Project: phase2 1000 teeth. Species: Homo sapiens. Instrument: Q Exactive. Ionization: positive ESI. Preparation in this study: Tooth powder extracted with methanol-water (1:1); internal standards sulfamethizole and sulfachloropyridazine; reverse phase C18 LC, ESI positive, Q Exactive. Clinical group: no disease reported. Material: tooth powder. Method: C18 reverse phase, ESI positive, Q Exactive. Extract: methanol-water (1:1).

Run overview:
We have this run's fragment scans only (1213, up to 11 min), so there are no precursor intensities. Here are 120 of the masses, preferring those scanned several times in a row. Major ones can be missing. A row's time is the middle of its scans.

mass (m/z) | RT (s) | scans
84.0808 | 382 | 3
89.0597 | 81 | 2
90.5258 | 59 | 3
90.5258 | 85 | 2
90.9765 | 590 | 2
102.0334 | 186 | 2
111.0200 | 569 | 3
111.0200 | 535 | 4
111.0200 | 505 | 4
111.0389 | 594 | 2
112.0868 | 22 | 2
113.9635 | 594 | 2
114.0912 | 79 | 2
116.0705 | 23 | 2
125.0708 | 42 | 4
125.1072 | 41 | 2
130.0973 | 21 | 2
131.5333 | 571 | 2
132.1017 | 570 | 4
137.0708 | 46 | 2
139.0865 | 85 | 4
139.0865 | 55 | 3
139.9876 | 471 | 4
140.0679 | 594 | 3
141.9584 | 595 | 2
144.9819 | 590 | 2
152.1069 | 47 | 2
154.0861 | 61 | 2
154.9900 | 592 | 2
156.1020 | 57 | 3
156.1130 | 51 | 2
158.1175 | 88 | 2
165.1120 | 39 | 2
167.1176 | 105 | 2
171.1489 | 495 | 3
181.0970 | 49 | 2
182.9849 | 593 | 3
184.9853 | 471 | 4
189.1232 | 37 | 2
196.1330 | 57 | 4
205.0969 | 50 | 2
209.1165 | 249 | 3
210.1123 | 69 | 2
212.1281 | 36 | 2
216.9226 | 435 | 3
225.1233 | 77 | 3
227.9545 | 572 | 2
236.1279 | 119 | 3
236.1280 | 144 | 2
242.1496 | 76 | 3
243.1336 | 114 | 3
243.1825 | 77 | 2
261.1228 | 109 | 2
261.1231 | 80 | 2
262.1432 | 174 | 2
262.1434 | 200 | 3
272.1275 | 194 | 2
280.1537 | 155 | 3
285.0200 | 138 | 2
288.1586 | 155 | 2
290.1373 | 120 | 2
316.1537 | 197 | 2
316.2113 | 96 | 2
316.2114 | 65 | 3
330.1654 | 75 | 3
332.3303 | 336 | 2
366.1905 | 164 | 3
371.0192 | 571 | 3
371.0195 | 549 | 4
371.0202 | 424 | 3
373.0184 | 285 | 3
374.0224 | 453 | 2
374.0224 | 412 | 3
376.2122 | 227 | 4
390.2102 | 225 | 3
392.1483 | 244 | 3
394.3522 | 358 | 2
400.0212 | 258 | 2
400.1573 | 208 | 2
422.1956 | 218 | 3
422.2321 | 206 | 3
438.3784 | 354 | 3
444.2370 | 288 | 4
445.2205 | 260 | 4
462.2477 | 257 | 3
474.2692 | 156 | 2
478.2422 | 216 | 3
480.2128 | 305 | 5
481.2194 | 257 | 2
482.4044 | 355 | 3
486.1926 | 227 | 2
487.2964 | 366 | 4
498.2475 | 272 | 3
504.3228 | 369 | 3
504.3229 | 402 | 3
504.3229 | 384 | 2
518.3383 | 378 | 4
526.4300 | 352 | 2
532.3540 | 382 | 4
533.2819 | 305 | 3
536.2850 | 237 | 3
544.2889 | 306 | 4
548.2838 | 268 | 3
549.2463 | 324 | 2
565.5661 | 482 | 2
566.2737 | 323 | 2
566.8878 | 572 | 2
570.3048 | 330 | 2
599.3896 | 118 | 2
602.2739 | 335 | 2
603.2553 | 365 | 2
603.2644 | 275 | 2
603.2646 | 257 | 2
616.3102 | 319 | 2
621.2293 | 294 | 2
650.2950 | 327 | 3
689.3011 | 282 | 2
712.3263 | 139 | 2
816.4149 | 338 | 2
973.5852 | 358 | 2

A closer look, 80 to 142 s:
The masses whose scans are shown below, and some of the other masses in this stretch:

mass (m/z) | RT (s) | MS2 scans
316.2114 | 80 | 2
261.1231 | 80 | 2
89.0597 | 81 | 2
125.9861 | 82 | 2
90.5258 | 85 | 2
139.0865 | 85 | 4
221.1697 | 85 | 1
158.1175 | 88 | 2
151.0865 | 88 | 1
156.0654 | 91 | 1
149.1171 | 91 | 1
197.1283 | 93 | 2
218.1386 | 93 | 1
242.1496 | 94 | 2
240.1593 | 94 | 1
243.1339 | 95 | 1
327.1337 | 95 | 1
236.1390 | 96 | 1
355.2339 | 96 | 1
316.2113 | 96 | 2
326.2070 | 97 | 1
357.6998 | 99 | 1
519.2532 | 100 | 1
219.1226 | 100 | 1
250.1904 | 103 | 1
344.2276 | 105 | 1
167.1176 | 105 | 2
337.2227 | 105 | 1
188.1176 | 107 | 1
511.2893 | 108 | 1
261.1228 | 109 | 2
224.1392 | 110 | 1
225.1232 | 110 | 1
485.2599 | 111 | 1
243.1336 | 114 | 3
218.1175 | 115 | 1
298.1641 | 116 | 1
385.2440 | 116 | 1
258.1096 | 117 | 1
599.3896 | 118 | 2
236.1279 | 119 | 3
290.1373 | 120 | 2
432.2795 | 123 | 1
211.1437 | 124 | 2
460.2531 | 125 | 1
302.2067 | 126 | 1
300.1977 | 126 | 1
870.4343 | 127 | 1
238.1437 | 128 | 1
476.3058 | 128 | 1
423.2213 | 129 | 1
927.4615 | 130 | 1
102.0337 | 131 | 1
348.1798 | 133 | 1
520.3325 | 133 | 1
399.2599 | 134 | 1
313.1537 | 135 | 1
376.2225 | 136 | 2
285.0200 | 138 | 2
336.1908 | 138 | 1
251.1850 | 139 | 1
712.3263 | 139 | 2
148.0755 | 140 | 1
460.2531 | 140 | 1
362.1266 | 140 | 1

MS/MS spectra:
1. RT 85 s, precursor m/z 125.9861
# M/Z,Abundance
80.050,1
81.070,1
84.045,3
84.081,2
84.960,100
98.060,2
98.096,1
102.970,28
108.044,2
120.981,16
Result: Probably not a sample metabolite as such: calcium adduct ion, CaC3H4NO2+. Estimated probability 0.65.

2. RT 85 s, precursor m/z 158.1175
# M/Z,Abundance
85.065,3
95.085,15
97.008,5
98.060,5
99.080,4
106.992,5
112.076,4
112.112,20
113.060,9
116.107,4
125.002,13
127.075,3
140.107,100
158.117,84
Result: C8H16NO2+; most likely C8H15NO2 as [M+H]+. No structure assigned. Estimated probability 0.84.
Fragment ions: 95.085 C7H11+ loss of CH5NO2; 98.060 C5H8NO+ loss of C3H8O; 99.080 C6H11O+ loss of C2H5NO; 112.112 C7H14N+ loss of CH2O2; 113.060 C6H9O2+ loss of C2H7N; 116.107 C6H14NO+ loss of C2H2O; 140.107 C8H14NO+ loss of H2O; 158.117 C8H16NO2+ (precursor)
Possible structures for C8H15NO2 [M+H]+ (probability): 0.25 1-[(2S)-2-hydroxypropyl]piperidin-2-one, CC(O)CN1CCCCC1=O; 0.75 something else

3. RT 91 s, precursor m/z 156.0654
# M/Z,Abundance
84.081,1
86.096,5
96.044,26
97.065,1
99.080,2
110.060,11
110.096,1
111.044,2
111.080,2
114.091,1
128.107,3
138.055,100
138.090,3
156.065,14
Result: C7H10NO3+; most likely C7H9NO3 as [M+H]+. No structure assigned. Estimated probability 0.96.
Fragment ions: 96.044 C5H6NO+ loss of C2H4O2; 110.060 C6H8NO+ loss of CH2O2; 138.055 C7H8NO2+ loss of H2O; 156.065 C7H10NO3+ (precursor)
Possible structures for C7H9NO3 [M+H]+ (probability): 0.21 3-(5-oxo-1,2-dihydropyrrol-4-yl)propanoic acid, O=C(O)CCC1=CCNC1=O; 0.05 3-(5-methyl-1,3-oxazol-4-yl)propanoic acid, Cc1ocnc1CCC(=O)O; 0.74 something else

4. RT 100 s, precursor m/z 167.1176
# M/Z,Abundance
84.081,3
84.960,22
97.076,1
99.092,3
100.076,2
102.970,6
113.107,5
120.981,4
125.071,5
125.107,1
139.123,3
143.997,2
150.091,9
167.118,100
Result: Tentative composition C9H15N2O+.

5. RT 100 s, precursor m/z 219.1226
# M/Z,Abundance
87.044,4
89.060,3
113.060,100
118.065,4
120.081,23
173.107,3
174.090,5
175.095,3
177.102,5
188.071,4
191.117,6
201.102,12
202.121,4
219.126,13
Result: By mass alone: 120.081 C8H10N+. Candidate ion formulas, none certain: C10H19O5+ 0.11.

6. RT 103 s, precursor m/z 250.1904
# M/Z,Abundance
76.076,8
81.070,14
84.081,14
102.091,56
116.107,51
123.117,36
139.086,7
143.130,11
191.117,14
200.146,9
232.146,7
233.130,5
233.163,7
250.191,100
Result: Best formula C14H23N3O as [M+H]+; not identified further.
Fragment ions: 76.076 C3H10NO+; 81.070 C6H9+; 84.081 C5H10N+; 102.091 C5H12NO+; 116.107 C6H14NO+; 123.117 C9H15+; 139.086 C7H11N2O+; 191.117 C11H15N2O+ loss of C3H9N; 250.191 C14H24N3O+ (precursor)

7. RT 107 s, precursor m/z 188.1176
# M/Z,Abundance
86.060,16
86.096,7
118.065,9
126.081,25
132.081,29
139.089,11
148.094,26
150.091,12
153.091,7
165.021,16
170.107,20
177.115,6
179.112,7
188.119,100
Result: Tentative composition C11H14N3+.

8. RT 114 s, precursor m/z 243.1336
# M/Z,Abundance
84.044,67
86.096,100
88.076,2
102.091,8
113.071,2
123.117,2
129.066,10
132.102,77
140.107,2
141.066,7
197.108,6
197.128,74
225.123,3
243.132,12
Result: The ion is C11H19N2O4+. Estimated probability 1.00. Class: Carboxylic acids and derivatives.
Fragment ions: 84.044 C4H6NO+; 86.096 C5H12N+; 102.091 C5H12NO+; 129.066 C5H9N2O2+; 132.102 C6H14NO2+; 141.066 C6H9N2O2+; 197.128 C10H17N2O2+ loss of CH2O2; 243.132 C11H19N2O4+ (precursor)

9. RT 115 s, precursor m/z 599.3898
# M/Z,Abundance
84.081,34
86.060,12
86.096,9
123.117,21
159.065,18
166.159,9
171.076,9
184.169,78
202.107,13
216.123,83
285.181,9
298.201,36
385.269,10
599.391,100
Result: Tentative composition C31H55N2O9+. Estimated probability 0.67.
Fragment ions: 84.081 C5H10N+; 86.060 C4H8NO+; 86.096 C5H12N+; 123.117 C9H15+; 159.065 C7H11O4+; 166.159 C11H20N+; 171.076 C7H11N2O3+; 184.169 C11H22NO+; 202.107 C9H16NO4+; 216.123 C10H18NO4+; 285.181 C14H25N2O4+; 298.201 C16H28NO4+; 385.269 C20H37N2O5+; 599.391 C31H55N2O9+ (precursor)

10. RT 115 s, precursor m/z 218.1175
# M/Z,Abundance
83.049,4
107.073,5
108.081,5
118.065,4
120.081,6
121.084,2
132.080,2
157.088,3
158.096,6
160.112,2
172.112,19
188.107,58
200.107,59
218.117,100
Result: The ion is C13H16NO2+. Estimated probability 1.00.
Fragment ions: 83.049 C5H7O+; 108.081 C7H10N+; 118.065 C8H8N+; 120.081 C8H10N+ loss of C5H6O2; 158.096 C11H12N+ loss of C2H4O2; 172.112 C12H14N+ loss of CH2O2; 188.107 C12H14NO+ loss of CH2O; 200.107 C13H14NO+ loss of H2O; 218.117 C13H16NO2+ (precursor)

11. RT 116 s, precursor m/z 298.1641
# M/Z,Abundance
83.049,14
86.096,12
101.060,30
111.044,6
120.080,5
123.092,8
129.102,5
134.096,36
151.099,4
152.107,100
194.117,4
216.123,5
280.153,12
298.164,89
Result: C15H24NO5+; most likely C15H23NO5 as [M+H]+. No structure assigned. Estimated probability 0.81.
Fragment ions: 83.049 C5H7O+; 86.096 C5H12N+; 101.060 C5H9O2+; 111.044 C6H7O2+; 120.080 C8H10N+; 134.096 C9H12N+; 152.107 C9H14NO+; 194.117 C11H16NO2+; 216.123 C10H18NO4+ loss of C5H6O; 280.153 C15H22NO4+ loss of H2O; 298.164 C15H24NO5+ (precursor)

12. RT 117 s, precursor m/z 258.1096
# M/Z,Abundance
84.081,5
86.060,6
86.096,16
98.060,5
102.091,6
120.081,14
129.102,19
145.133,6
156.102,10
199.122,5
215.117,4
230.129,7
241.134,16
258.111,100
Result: The ion is C13H17NNaO3+. This ion alone may not settle the call.

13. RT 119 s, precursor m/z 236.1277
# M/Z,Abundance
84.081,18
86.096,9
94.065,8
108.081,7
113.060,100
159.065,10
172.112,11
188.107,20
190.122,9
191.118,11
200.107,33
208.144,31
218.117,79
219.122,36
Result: The ion is C13H18NO3+. Estimated probability 0.98.
Fragment ions: 84.081 C5H10N+; 86.096 C5H12N+; 94.065 C6H8N+; 108.081 C7H10N+; 113.060 C6H9O2+; 172.112 C12H14N+ loss of CH2O2 + H2O; 188.107 C12H14NO+ loss of CH4O2; 190.122 C12H16NO+ loss of CH2O2; 200.107 C13H14NO+ loss of 2 H2O; 218.117 C13H16NO2+ loss of H2O
Possible structures for C13H17NO3 [M+H]+ (probability): 0.14 Virosine B, O=C1C=C2CC3C(O)CC2(O1)C1CCCCN31; 0.10 O=C1C=C2C(O)CC3CC2(O1)C1CCCCN31; 0.06 O=C1C=C2CC(O)C3CC2(O1)C1CCCCN31; 0.70 something else

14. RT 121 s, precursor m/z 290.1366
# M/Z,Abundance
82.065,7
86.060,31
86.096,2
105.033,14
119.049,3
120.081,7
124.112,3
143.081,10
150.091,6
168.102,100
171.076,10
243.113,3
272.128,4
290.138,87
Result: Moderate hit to Benzoylecgonine, CN1C2CCC1C(C(=O)O)C(OC(=O)c1ccccc1)C2; C16H19NO4 as [M+H]+. The formula is firmer than the structure. (Benzene and substituted derivatives).
Fragment ions: 82.065 C5H8N+; 105.033 C7H5O+; 119.049 C8H7O+; 124.112 C8H14N+; 150.091 C9H12NO+; 168.102 C9H14NO2+; 272.128 C16H18NO3+ loss of H2O; 290.138 C16H20NO4+ (precursor)

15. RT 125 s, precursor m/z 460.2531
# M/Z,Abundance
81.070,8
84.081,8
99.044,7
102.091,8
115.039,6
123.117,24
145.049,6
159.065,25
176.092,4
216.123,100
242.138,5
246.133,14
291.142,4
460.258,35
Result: C22H38NO9+; most likely C22H37NO9 as [M+H]+. No structure assigned. Estimated probability 0.70.
Fragment ions: 81.070 C6H9+; 84.081 C5H10N+; 99.044 C5H7O2+; 102.091 C5H12NO+; 115.039 C5H7O3+; 123.117 C9H15+; 145.049 C6H9O4+; 159.065 C7H11O4+; 216.123 C10H18NO4+; 242.138 C12H20NO4+; 246.133 C11H20NO5+; 460.258 C22H38NO9+ (precursor)

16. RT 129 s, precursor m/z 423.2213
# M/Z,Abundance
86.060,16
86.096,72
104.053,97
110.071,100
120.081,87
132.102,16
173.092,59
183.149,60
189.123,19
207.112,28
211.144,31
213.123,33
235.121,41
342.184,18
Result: C20H31N4O6+; most likely C20H30N4O6 as [M+H]+. No structure assigned. Estimated probability 0.89. Class: Polypeptides.
Fragment ions: 86.060 C4H8NO+; 86.096 C5H12N+; 110.071 C5H8N3+; 120.081 C8H10N+; 132.102 C6H14NO2+; 173.092 C7H13N2O3+; 183.149 C10H19N2O+; 189.123 C8H17N2O3+; 207.112 C11H15N2O2+; 211.144 C11H19N2O2+; 213.123 C10H17N2O3+; 235.121 C13H17NO3+•

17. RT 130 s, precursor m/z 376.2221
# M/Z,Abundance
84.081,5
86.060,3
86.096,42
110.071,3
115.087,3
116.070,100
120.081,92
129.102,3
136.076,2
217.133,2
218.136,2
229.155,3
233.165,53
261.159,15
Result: Tentatively Leu-Phe-Pro, CC(C)CC(N)C(=O)NC(Cc1ccccc1)C(=O)N1CCCC1C(=O)O or a related isomer (C20H29N3O4, [M+H]+). Estimated probability 0.52. Class: Carboxylic acids and derivatives.
Fragment ions: 84.081 C5H10N+; 86.096 C5H12N+; 116.070 C5H10NO2+; 120.081 C8H10N+; 233.165 C14H21N2O+; 261.159 C15H21N2O2+
Possible structures for C20H29N3O4 [M+H]+ (probability): 0.25 Leu-Phe-Pro, CC(C)CC(N)C(=O)NC(Cc1ccccc1)C(=O)N1CCCC1C(=O)O; 0.09 Ile-Phe-Pro, CCC(C)C(N)C(=O)NC(Cc1ccccc1)C(=O)N1CCCC1C(=O)O; 0.04 Phe-Leu-Pro, CC(C)CC(NC(=O)C(N)Cc1ccccc1)C(=O)N1CCCC1C(=O)O; 0.04 Phe-Ile-Pro, CCC(C)C(NC(=O)C(N)Cc1ccccc1)C(=O)N1CCCC1C(=O)O; 0.58 something else

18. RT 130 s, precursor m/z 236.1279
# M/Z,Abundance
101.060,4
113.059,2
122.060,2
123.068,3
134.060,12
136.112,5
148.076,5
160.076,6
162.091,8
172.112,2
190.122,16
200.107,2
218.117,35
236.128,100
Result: C13H18NO3+; most likely C13H17NO3 as [M+H]+. No structure assigned. Estimated probability 0.98. Class: Benzoxazines.
Fragment ions: 101.060 C5H9O2+; 113.059 C6H9O2+; 122.060 C7H8NO+; 134.060 C8H8NO+; 136.112 C9H14N+; 148.076 C9H10NO+ loss of C4H8O2; 160.076 C10H10NO+ loss of C3H8O2; 162.091 C10H12NO+ loss of C3H6O2; 172.112 C12H14N+ loss of CH2O2 + H2O; 190.122 C12H16NO+ loss of CH2O2; 200.107 C13H14NO+ loss of 2 H2O; 218.117 C13H16NO2+ loss of H2O; 236.128 C13H18NO3+ (precursor)

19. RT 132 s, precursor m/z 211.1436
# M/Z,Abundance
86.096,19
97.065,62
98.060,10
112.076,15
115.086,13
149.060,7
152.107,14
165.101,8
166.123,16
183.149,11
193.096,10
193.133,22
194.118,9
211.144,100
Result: The ion is C11H19N2O2+. Estimated probability 1.00.
Fragment ions: 86.096 C5H12N+; 97.065 C6H9O+; 98.060 C5H8NO+; 112.076 C6H10NO+ loss of C5H9NO; 115.086 C5H11N2O+ loss of C6H8O; 152.107 C9H14NO+ loss of C2H5NO; 165.101 C9H13N2O+ loss of C2H6O; 166.123 C10H16NO+ loss of CH3NO; 183.149 C10H19N2O+ loss of CO; 193.133 C11H17N2O+ loss of H2O; 194.118 C11H16NO2+ loss of NH3; 211.144 C11H19N2O2+ (precursor)

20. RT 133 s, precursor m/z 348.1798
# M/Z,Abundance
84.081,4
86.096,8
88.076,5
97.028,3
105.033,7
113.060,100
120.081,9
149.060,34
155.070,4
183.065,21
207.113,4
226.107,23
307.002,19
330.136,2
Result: Tentative composition C19H26NO5+. Estimated probability 0.77.
Fragment ions: 84.081 C5H10N+; 86.096 C5H12N+; 88.076 C4H10NO+; 105.033 C7H5O+; 113.060 C6H9O2+; 120.081 C8H10N+; 149.060 C9H9O2+; 183.065 C9H11O4+; 226.107 C11H16NO4+

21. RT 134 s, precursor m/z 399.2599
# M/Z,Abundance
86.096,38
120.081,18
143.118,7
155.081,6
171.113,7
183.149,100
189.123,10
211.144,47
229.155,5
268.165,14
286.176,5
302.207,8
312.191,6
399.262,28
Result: C19H35N4O5+; most likely C19H34N4O5 as [M+H]+. No structure assigned. Estimated probability 0.93. Class: Polypeptides.
Fragment ions: 86.096 C5H12N+; 120.081 C8H10N+; 143.118 C7H15N2O+; 155.081 C7H11N2O2+; 171.113 C8H15N2O2+; 183.149 C10H19N2O+; 189.123 C8H17N2O3+; 211.144 C11H19N2O2+; 229.155 C11H21N2O3+; 268.165 C13H22N3O3+; 286.176 C13H24N3O4+; 302.207 C14H28N3O4+ loss of C5H7NO; 312.191 C15H26N3O4+ loss of C4H9NO; 399.262 C19H35N4O5+ (precursor)

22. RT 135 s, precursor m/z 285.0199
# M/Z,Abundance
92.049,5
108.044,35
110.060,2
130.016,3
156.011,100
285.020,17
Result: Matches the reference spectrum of Sulfachloropyridazine. Formula C10H9ClN4O2S, ion [M+H]+, structure O=S(=O)(Nc1ccc(Cl)nn1)c1ccc(N)cc1. Belongs to Benzenoids > Benzene and substituted derivatives.
Fragment ions: 92.049 C6H6N+ (piece *c1ccc(N)cc1); 108.044 C6H6NO+; 110.060 C6H8NO+; 130.016 C4H5ClN3+ (piece *Nc1ccc(Cl)nn1); 156.011 C6H6NO2S+ (piece *S(=O)(=O)c1ccc(N)cc1); 285.020 C10H10ClN4O2S+ (precursor)

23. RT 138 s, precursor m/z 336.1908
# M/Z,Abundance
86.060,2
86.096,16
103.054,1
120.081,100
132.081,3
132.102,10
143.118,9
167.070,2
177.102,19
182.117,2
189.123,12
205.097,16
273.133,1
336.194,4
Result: C17H26N3O4+; most likely C17H25N3O4 as [M+H]+. No structure assigned. Estimated probability 0.98.
Fragment ions: 86.096 C5H12N+; 120.081 C8H10N+; 132.102 C6H14NO2+; 143.118 C7H15N2O+; 177.102 C10H13N2O+; 189.123 C8H17N2O3+; 205.097 C11H13N2O2+; 336.194 C17H26N3O4+ (precursor)
Possible structures for C17H25N3O4 [M+H]+ (probability): 0.20 Gly-Phe-Leu, CC(C)CC(NC(=O)C(Cc1ccccc1)NC(=O)CN)C(=O)O; 0.06 Gly-Phe-Ile, CCC(C)C(NC(=O)C(Cc1ccccc1)NC(=O)CN)C(=O)O; 0.03 Phe-Gly-Leu, CC(C)CC(NC(=O)CNC(=O)C(N)Cc1ccccc1)C(=O)O; 0.71 something else

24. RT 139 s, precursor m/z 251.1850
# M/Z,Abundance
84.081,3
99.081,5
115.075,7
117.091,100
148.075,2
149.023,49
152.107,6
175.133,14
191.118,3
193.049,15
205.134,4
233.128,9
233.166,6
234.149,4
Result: C12H27O5+; most likely C12H26O5 as [M+H]+. No structure assigned. Estimated probability 0.75.
Fragment ions: 99.081 C6H11O+; 115.075 C6H11O2+; 117.091 C6H13O2+; 175.133 C9H19O3+ loss of C3H8O2

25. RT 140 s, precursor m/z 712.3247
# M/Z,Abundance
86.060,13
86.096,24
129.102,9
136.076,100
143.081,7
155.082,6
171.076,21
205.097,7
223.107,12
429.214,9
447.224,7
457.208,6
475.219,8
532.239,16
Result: C34H46N7O10+; most likely C34H45N7O10 as [M+H]+. No structure assigned. Estimated probability 0.87.
Fragment ions: 86.060 C4H8NO+; 86.096 C5H12N+; 129.102 C6H13N2O+; 136.076 C8H10NO+; 143.081 C6H11N2O2+; 155.082 C7H11N2O2+; 171.076 C7H11N2O3+; 205.097 C11H13N2O2+; 223.107 C11H15N2O3+; 532.239 C25H34N5O8+
Possible structures for C34H45N7O10 [M+H]+ (probability): 0.11 CC(C)CC(NC(=O)C1CCC(=O)N1)C(=O)NC(CO)C(=O)NC(Cc1ccc(O)cc1)C(=O)NCC(=O)NC(Cc1ccc(O)cc1)C(N)=O (in silico); 0.03 CCC(C)C(NC(=O)C1CCC(=O)N1)C(=O)NC(CO)C(=O)NC(Cc1ccc(O)cc1)C(=O)NCC(=O)NC(Cc1ccc(O)cc1)C(N)=O (in silico); 0.86 something else

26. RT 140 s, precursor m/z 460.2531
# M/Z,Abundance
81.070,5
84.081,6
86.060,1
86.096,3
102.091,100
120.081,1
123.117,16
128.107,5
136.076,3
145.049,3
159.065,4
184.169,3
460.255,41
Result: Tentative composition C22H38NO9+. This scan alone may not settle the call. Estimated probability 0.72.
Fragment ions: 81.070 C6H9+; 84.081 C5H10N+; 102.091 C5H12NO+; 123.117 C9H15+; 128.107 C7H14NO+; 159.065 C7H11O4+; 460.255 C22H38NO9+ (precursor)
Possible structures for C22H37NO9 [M+H]+ (probability): 0.11 COC(=O)CCC(=O)OCCOC(=O)CCC(=O)OCCN1C(C)(C)CC(O)CC1(C)C (in silico); 0.89 something else

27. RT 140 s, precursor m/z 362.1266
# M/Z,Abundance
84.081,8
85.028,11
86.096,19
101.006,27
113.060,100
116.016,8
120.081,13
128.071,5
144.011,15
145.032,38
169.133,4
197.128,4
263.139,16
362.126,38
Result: By mass alone: 120.081 C8H10N+, 113.060 C6H9O2+, 86.096 C5H12N+, 85.028 C4H5O2+, 84.081 C5H10N+.

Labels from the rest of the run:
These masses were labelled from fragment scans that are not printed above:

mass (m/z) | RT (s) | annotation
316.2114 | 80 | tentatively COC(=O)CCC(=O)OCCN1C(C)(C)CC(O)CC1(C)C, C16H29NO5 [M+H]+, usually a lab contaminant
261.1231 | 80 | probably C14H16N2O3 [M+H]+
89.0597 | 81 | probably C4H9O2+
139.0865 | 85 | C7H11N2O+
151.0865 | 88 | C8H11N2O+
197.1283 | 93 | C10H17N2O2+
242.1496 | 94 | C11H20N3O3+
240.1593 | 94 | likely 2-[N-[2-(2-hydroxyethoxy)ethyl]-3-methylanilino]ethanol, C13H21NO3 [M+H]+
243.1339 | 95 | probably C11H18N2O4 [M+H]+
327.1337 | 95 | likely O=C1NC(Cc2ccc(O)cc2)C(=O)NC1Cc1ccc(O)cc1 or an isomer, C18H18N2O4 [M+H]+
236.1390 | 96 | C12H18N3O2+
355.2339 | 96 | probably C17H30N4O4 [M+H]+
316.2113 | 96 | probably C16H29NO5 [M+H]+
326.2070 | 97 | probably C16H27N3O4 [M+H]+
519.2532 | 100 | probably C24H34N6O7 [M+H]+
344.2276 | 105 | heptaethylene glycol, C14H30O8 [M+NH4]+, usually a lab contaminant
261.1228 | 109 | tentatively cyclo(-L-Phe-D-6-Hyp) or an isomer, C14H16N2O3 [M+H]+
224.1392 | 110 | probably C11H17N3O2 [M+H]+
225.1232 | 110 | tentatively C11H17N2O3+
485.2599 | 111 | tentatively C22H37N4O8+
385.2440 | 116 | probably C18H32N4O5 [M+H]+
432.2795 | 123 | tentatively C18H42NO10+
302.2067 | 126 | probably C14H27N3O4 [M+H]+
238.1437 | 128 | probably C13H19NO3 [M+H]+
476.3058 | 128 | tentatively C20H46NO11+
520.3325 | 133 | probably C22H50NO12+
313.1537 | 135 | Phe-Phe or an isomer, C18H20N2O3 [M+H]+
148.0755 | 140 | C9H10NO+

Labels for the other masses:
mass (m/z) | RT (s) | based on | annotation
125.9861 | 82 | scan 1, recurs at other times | probably a calcium adduct ion (perhaps background, or a peak's tail)
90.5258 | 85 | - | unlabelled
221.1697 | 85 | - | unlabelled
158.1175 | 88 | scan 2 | probably C8H15NO2 [M+H]+
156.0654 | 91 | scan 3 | probably C7H9NO3 [M+H]+
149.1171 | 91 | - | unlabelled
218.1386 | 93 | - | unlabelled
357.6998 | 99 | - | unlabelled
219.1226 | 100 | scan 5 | unlabelled
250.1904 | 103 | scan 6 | probably C14H23N3O [M+H]+
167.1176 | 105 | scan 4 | tentatively C9H15N2O+
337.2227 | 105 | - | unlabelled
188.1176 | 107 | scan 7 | tentatively C11H14N3+
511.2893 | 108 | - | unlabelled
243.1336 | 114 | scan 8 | C11H19N2O4+
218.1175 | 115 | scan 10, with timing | probably [M+H-H2O]+ of the molecule that gives 236.1279 (C13H17NO3)
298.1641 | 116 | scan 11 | probably C15H23NO5 [M+H]+
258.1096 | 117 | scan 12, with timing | probably [M+Na]+ of the molecule that gives 236.1279 (C13H17NO3)
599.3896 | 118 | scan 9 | tentatively C31H55N2O9+
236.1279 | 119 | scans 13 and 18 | probably C13H17NO3 [M+H]+
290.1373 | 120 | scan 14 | tentatively Benzoylecgonine or an isomer, C16H19NO4 [M+H]+
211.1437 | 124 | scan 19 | C11H19N2O2+
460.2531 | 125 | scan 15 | probably C22H37NO9 [M+H]+
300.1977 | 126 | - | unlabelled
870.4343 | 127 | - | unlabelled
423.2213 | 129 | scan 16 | probably C20H30N4O6 [M+H]+
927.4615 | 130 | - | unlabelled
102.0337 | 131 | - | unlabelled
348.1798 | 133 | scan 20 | tentatively C19H26NO5+
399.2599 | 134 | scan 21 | probably C19H34N4O5 [M+H]+
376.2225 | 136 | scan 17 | tentatively Leu-Phe-Pro or an isomer, C20H29N3O4 [M+H]+
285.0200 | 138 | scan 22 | putatively Sulfachloropyridazine, C10H9ClN4O2S [M+H]+, often an added standard
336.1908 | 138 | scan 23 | probably C17H25N3O4 [M+H]+
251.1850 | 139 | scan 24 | probably C12H26O5 [M+H]+
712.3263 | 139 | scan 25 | probably C34H45N7O10 [M+H]+
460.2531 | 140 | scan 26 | tentatively C22H38NO9+
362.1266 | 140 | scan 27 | unlabelled

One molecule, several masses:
- At 119 s, 3 masses probably come from one molecule, C13H17NO3: 236.1279 [M+H]+, 258.1096 [M+Na]+ and 218.1175 [M+H-H2O]+.